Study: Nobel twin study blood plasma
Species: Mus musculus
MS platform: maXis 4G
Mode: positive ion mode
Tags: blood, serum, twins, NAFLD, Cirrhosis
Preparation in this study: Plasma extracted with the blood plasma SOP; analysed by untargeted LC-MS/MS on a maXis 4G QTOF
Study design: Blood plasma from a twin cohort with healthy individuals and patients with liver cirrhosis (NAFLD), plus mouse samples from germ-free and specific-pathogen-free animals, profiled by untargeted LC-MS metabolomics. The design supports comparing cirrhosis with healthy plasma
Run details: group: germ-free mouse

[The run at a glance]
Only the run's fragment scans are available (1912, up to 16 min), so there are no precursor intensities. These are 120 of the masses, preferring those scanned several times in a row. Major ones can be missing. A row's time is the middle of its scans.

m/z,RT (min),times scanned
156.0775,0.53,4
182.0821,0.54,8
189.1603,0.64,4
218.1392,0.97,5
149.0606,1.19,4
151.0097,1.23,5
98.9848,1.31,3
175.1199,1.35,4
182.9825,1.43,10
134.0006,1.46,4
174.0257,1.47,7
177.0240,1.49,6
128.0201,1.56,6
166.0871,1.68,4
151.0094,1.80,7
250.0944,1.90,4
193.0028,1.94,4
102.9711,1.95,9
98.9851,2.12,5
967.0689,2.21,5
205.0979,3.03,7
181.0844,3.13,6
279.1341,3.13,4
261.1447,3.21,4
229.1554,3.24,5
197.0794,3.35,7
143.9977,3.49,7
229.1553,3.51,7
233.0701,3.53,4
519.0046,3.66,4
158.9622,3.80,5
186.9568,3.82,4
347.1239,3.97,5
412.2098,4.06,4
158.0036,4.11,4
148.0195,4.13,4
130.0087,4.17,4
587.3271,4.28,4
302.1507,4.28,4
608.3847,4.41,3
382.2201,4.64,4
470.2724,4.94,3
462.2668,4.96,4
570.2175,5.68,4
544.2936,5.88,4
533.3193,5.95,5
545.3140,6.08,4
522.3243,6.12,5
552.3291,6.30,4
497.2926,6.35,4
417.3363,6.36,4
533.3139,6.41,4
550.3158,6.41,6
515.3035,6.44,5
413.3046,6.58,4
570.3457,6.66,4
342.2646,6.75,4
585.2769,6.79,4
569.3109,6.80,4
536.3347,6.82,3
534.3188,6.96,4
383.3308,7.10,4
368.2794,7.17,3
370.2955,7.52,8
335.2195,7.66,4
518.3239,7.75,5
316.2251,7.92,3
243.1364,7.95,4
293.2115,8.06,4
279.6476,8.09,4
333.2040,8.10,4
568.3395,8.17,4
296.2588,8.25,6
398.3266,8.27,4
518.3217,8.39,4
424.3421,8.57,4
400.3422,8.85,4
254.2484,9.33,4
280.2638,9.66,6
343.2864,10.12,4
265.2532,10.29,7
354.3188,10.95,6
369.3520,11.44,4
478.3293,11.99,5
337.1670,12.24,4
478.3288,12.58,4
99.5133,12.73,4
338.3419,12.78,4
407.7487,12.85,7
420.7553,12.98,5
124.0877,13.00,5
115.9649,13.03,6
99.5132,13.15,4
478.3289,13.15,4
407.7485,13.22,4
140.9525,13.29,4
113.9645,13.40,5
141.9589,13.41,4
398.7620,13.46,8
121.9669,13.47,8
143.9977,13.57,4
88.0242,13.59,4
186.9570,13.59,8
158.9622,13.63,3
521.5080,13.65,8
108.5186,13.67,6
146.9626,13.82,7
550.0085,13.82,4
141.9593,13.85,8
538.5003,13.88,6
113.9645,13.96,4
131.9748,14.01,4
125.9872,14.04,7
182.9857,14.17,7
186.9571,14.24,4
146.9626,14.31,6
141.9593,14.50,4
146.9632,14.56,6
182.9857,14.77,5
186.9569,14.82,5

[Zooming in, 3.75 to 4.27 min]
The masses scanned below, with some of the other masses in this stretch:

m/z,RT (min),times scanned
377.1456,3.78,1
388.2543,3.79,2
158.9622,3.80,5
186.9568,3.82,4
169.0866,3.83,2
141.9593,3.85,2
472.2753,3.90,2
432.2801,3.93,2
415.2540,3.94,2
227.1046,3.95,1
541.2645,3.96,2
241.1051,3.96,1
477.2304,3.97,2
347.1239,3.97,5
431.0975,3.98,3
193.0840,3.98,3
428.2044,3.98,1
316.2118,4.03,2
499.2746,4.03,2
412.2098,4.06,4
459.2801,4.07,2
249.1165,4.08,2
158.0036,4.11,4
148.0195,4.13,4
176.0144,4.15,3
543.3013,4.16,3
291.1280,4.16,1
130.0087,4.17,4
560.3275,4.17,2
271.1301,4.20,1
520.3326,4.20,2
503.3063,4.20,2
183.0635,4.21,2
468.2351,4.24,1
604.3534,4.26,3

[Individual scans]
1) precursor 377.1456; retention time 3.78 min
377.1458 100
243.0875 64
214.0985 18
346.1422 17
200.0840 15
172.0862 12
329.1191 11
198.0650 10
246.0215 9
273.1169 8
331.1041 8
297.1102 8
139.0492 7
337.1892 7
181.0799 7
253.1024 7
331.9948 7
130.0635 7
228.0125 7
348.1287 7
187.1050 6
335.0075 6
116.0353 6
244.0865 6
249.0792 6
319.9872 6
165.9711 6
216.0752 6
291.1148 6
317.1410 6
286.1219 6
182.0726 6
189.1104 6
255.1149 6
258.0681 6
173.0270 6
Tentatively Riboflavin, Cc1cc2nc3c(=O)[nH]c(=O)nc-3n(CC(O)C(O)C(O)CO)c2cc1C (C17H20N4O6, [M+H]+). Confidence 0.56. Class: Pteridines and derivatives.
Chance of each structure for C17H20N4O6 [M+H]+: 0.56 Riboflavin, Cc1cc2nc3c(=O)[nH]c(=O)nc-3n(CC(O)C(O)C(O)CO)c2cc1C | 0.13 Cc1ccc2c(nc3c(=O)[nH]c(=O)nc-3n2CC(O)C(O)C(O)CO)c1C | 0.31 other
Fragment ions: 116.0353 C4H6NO3+ | 182.0726 C11H8N3+ (loss of C6H13NO6) | 198.0650 C8H10N2O4+• | 200.0840 C13H12O2+• | 214.0985 C12H12N3O+ (loss of C5H9NO5) | 228.0125 C6H4N4O6+• | 249.0792 C14H9N4O+ | 255.1149 C15H15N2O2+ (loss of C2H6N2O4) | 297.1102 C13H17N2O6+ (loss of C4H4N2) | 331.1041 C15H15N4O5+ (loss of C2H6O) | 377.1458 C17H21N4O6+ precursor

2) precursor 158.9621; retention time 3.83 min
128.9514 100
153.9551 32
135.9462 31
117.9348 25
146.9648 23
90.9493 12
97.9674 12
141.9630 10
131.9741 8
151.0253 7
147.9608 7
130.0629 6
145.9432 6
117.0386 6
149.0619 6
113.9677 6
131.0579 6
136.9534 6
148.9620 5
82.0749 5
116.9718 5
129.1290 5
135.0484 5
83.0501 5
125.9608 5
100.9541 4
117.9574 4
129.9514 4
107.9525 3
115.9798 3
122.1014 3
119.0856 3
Likely salt cluster ion. Confidence 0.80.

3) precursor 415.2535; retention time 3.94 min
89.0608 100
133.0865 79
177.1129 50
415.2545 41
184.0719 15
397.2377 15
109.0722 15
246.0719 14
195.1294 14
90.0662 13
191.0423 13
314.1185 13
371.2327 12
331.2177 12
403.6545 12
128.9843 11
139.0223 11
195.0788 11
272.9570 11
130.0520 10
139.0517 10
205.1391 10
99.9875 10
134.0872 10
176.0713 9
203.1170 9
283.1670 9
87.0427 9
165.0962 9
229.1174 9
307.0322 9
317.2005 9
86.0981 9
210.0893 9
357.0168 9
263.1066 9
Likely Nonaethylene glycol, OCCOCCOCCOCCOCCOCCOCCOCCOCCO (C18H38O10, [M+H]+). Confidence 0.79. Class: Organooxygen compounds.
Chance of each structure for C18H38O10 [M+H]+: 0.79 Nonaethylene glycol, OCCOCCOCCOCCOCCOCCOCCOCCOCCO | 0.05 COCOCOCCCOCOCCCOCOCCCOCCOCCO | 0.05 OCCOCCOCCOCCOCCOCC(O)CCC(CO)(CO)CO | 0.05 OCCOCCOCCOCC(COCCO)COCCOCCOCCO | 0.06 other
Fragment ions: 89.0608 C4H9O2+ (*CCOCCO) | 133.0865 C6H13O3+ (*CCOCCOCCO) | 177.1129 C8H17O4+ (*CCOCCOCCOCCO) | 415.2545 C18H39O10+ precursor

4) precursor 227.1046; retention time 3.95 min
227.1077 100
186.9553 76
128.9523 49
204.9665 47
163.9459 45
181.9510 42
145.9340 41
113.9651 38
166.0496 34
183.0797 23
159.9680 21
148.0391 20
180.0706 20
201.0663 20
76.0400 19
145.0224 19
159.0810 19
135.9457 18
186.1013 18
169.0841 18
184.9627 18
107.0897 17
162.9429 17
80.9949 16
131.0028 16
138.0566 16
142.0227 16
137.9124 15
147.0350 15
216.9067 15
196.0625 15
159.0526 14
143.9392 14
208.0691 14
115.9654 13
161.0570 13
Losses from the precursor: CH5N to 196.0625. By mass alone: 76.0400 C2H6NO2+.

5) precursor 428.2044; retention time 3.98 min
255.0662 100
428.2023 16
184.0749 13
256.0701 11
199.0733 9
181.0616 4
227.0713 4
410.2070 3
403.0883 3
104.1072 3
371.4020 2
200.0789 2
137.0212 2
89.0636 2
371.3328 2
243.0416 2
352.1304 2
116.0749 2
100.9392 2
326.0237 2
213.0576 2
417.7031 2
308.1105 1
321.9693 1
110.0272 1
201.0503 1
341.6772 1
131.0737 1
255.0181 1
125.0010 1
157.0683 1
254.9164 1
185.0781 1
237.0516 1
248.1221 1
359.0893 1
No confident match or formula.

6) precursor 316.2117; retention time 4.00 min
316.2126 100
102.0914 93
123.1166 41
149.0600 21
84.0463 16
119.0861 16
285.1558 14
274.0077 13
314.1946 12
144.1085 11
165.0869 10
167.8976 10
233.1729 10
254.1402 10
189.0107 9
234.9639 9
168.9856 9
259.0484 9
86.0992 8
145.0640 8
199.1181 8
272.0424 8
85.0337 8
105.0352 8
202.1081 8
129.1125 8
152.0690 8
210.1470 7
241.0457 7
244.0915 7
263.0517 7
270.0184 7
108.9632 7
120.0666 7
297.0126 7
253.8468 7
Ion formula probably C16H30NO5+. Confidence 0.66.
Fragment ions: 102.0914 C5H12NO+ | 119.0861 C9H11+ | 120.0666 C4H10NO3+ (loss of C12H20O2) | 123.1166 C9H15+ (loss of C7H15NO5) | 149.0600 C9H9O2+ | 202.1081 C9H16NO4+ (loss of C7H14O) | 254.1402 C13H20NO4+ | 316.2126 C16H30NO5+ precursor

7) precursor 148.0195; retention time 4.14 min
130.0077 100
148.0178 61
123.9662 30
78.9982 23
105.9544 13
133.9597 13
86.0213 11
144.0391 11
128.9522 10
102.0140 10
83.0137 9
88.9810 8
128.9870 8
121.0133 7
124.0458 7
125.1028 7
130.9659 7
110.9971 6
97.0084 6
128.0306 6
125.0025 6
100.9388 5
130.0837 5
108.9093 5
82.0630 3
Likely inorganic or metal-containing ion. A better scan would help confirm this. Confidence 0.78.

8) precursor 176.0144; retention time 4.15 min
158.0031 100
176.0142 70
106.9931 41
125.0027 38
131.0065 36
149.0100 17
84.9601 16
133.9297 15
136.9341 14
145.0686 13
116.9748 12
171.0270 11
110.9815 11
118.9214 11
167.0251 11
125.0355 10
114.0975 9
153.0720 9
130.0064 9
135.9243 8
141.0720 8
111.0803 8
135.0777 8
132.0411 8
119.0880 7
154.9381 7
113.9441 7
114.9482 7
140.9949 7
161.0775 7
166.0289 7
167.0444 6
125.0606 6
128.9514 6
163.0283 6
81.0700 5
Unassigned.

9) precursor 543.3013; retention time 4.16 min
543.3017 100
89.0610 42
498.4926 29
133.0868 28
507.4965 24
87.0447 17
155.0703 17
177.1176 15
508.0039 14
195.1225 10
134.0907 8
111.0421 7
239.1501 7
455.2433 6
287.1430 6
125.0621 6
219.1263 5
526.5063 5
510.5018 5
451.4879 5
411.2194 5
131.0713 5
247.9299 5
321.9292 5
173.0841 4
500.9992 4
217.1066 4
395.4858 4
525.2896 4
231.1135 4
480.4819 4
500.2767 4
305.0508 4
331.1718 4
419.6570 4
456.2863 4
Ion formula probably C24H47O13+.

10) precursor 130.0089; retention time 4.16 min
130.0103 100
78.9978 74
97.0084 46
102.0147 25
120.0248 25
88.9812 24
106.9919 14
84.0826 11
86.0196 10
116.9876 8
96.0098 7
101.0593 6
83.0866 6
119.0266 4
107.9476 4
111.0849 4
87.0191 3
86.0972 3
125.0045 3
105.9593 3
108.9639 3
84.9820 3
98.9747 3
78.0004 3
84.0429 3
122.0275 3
Losses from the precursor: CO to 102.0147, CO2 to 86.0196.

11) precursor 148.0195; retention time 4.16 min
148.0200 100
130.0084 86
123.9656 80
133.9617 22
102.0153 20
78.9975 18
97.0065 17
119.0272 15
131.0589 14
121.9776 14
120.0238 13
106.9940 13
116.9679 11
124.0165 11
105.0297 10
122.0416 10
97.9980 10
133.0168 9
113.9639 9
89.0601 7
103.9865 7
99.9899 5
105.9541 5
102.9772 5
Likely inorganic or metal-containing ion. A better scan would help confirm this. Confidence 0.78.

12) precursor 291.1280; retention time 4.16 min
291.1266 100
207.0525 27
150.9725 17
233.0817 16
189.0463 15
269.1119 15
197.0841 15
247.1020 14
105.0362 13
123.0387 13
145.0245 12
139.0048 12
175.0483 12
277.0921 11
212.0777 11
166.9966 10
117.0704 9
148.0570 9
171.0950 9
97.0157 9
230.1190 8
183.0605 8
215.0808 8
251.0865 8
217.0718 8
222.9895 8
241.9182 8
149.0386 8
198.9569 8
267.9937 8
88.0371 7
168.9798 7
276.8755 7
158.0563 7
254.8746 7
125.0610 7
By mass alone: 125.0610 C7H9O2+, 117.0704 C9H9+.

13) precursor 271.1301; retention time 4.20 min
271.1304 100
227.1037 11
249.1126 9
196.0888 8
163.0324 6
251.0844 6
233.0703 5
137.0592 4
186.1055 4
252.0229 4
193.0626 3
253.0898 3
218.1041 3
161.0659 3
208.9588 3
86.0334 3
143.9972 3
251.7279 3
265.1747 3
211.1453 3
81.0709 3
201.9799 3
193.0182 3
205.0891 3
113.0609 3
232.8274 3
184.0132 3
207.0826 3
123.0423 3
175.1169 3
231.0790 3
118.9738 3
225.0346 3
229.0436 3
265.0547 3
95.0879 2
Ion formula probably C15H20NaO3+. A better scan would help confirm this.

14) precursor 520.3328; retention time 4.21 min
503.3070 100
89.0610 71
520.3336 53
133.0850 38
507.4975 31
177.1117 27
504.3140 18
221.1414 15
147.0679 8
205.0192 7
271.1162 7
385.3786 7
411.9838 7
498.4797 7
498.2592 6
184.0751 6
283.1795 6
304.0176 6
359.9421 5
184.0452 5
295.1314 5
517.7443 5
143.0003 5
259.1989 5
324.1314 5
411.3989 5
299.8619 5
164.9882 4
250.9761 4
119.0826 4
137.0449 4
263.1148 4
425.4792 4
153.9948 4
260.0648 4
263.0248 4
[M+NH4]+ of C22H46O12: undecaethylene glycol, OCCOCCOCCOCCOCCOCCOCCOCCOCCOCCOCCO. Confidence 0.98. Class: Organooxygen compounds.
Chance of each structure for C22H46O12 [M+NH4]+: 0.98 undecaethylene glycol, OCCOCCOCCOCCOCCOCCOCCOCCOCCOCCOCCO | 0.02 other
Fragment ions: 89.0610 C4H9O2+ (*CCOCCO) | 137.0449 C4H9O5+ | 184.0452 C4H10NO7+ | 221.1414 C13H19NO2+• | 263.1148 C11H19O7+ | 503.3070 C22H47O12+ (loss of NH3) | 520.3336 C22H50NO12+ precursor

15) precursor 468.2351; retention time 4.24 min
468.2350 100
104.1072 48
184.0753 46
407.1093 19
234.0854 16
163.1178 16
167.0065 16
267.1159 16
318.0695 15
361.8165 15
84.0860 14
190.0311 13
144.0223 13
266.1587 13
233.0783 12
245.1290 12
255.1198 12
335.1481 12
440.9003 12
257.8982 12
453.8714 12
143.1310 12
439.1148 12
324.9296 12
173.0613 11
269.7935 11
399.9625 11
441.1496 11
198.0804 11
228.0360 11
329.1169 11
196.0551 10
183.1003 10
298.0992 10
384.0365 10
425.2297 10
Losses from the precursor: HNCO to 425.2297. By mass alone: 104.1072 C5H14NO+. Often a marker: 104.1072 (choline); isomers are possible.

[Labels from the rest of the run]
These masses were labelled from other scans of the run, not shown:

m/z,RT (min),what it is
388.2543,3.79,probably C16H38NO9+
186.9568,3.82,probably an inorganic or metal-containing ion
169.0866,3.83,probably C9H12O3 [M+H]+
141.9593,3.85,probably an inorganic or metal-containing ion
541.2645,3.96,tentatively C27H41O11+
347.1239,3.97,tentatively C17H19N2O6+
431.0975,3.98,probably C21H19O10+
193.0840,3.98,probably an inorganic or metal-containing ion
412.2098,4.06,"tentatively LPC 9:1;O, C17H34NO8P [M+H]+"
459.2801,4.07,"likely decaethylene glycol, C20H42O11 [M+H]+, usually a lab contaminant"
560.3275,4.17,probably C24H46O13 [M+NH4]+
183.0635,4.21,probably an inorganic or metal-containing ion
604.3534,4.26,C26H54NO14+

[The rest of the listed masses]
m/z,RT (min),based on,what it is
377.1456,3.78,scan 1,"tentatively Riboflavin, C17H20N4O6 [M+H]+"
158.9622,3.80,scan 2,probably a salt cluster ion
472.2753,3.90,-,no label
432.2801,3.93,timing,"probably [M+NH4]+ of the molecule that gives 415.2540 (likely Nonaethylene glycol), usually a lab contaminant"
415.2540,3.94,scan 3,"likely Nonaethylene glycol, C18H38O10 [M+H]+, usually a lab contaminant"
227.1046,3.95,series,"probably a PEG-type polymer or detergent, in a series with steps of C2H4O"
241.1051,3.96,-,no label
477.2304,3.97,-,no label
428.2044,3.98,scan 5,no label
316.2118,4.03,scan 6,tentatively C16H30NO5+
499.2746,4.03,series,"probably a PEG-type polymer or detergent, in a series with steps of C2H4O"
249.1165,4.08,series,"probably a PEG-type polymer or detergent, in a series with steps of C2H4O"
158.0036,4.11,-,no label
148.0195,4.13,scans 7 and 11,probably an inorganic or metal-containing ion
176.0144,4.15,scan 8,no label
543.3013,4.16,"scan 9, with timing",probably [M+H]+ of the molecule that gives 560.3275 (C24H46O13)
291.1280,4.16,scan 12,no label
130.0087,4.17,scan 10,no label
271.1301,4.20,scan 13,"tentatively C15H20NaO3+, in a PEG-type series, so probably a contaminant"
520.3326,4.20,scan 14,"undecaethylene glycol, C22H46O12 [M+NH4]+, usually a lab contaminant"
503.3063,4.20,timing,"probably [M+H]+ of the molecule that gives 520.3326 (undecaethylene glycol), usually a lab contaminant"
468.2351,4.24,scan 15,no label

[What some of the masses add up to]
- At 3.94 min, 2 masses probably come from one molecule, likely Nonaethylene glycol (C18H38O10), usually a lab contaminant: 415.2540 [M+H]+ and 432.2801 [M+NH4]+.
- At 4.17 min, 2 masses probably come from one molecule, C24H46O13: 560.3275 [M+NH4]+ and 543.3013 [M+H]+.
- At 4.20 min, 2 masses probably come from one molecule, undecaethylene glycol (C22H46O12), usually a lab contaminant: 520.3326 [M+NH4]+ and 503.3063 [M+H]+.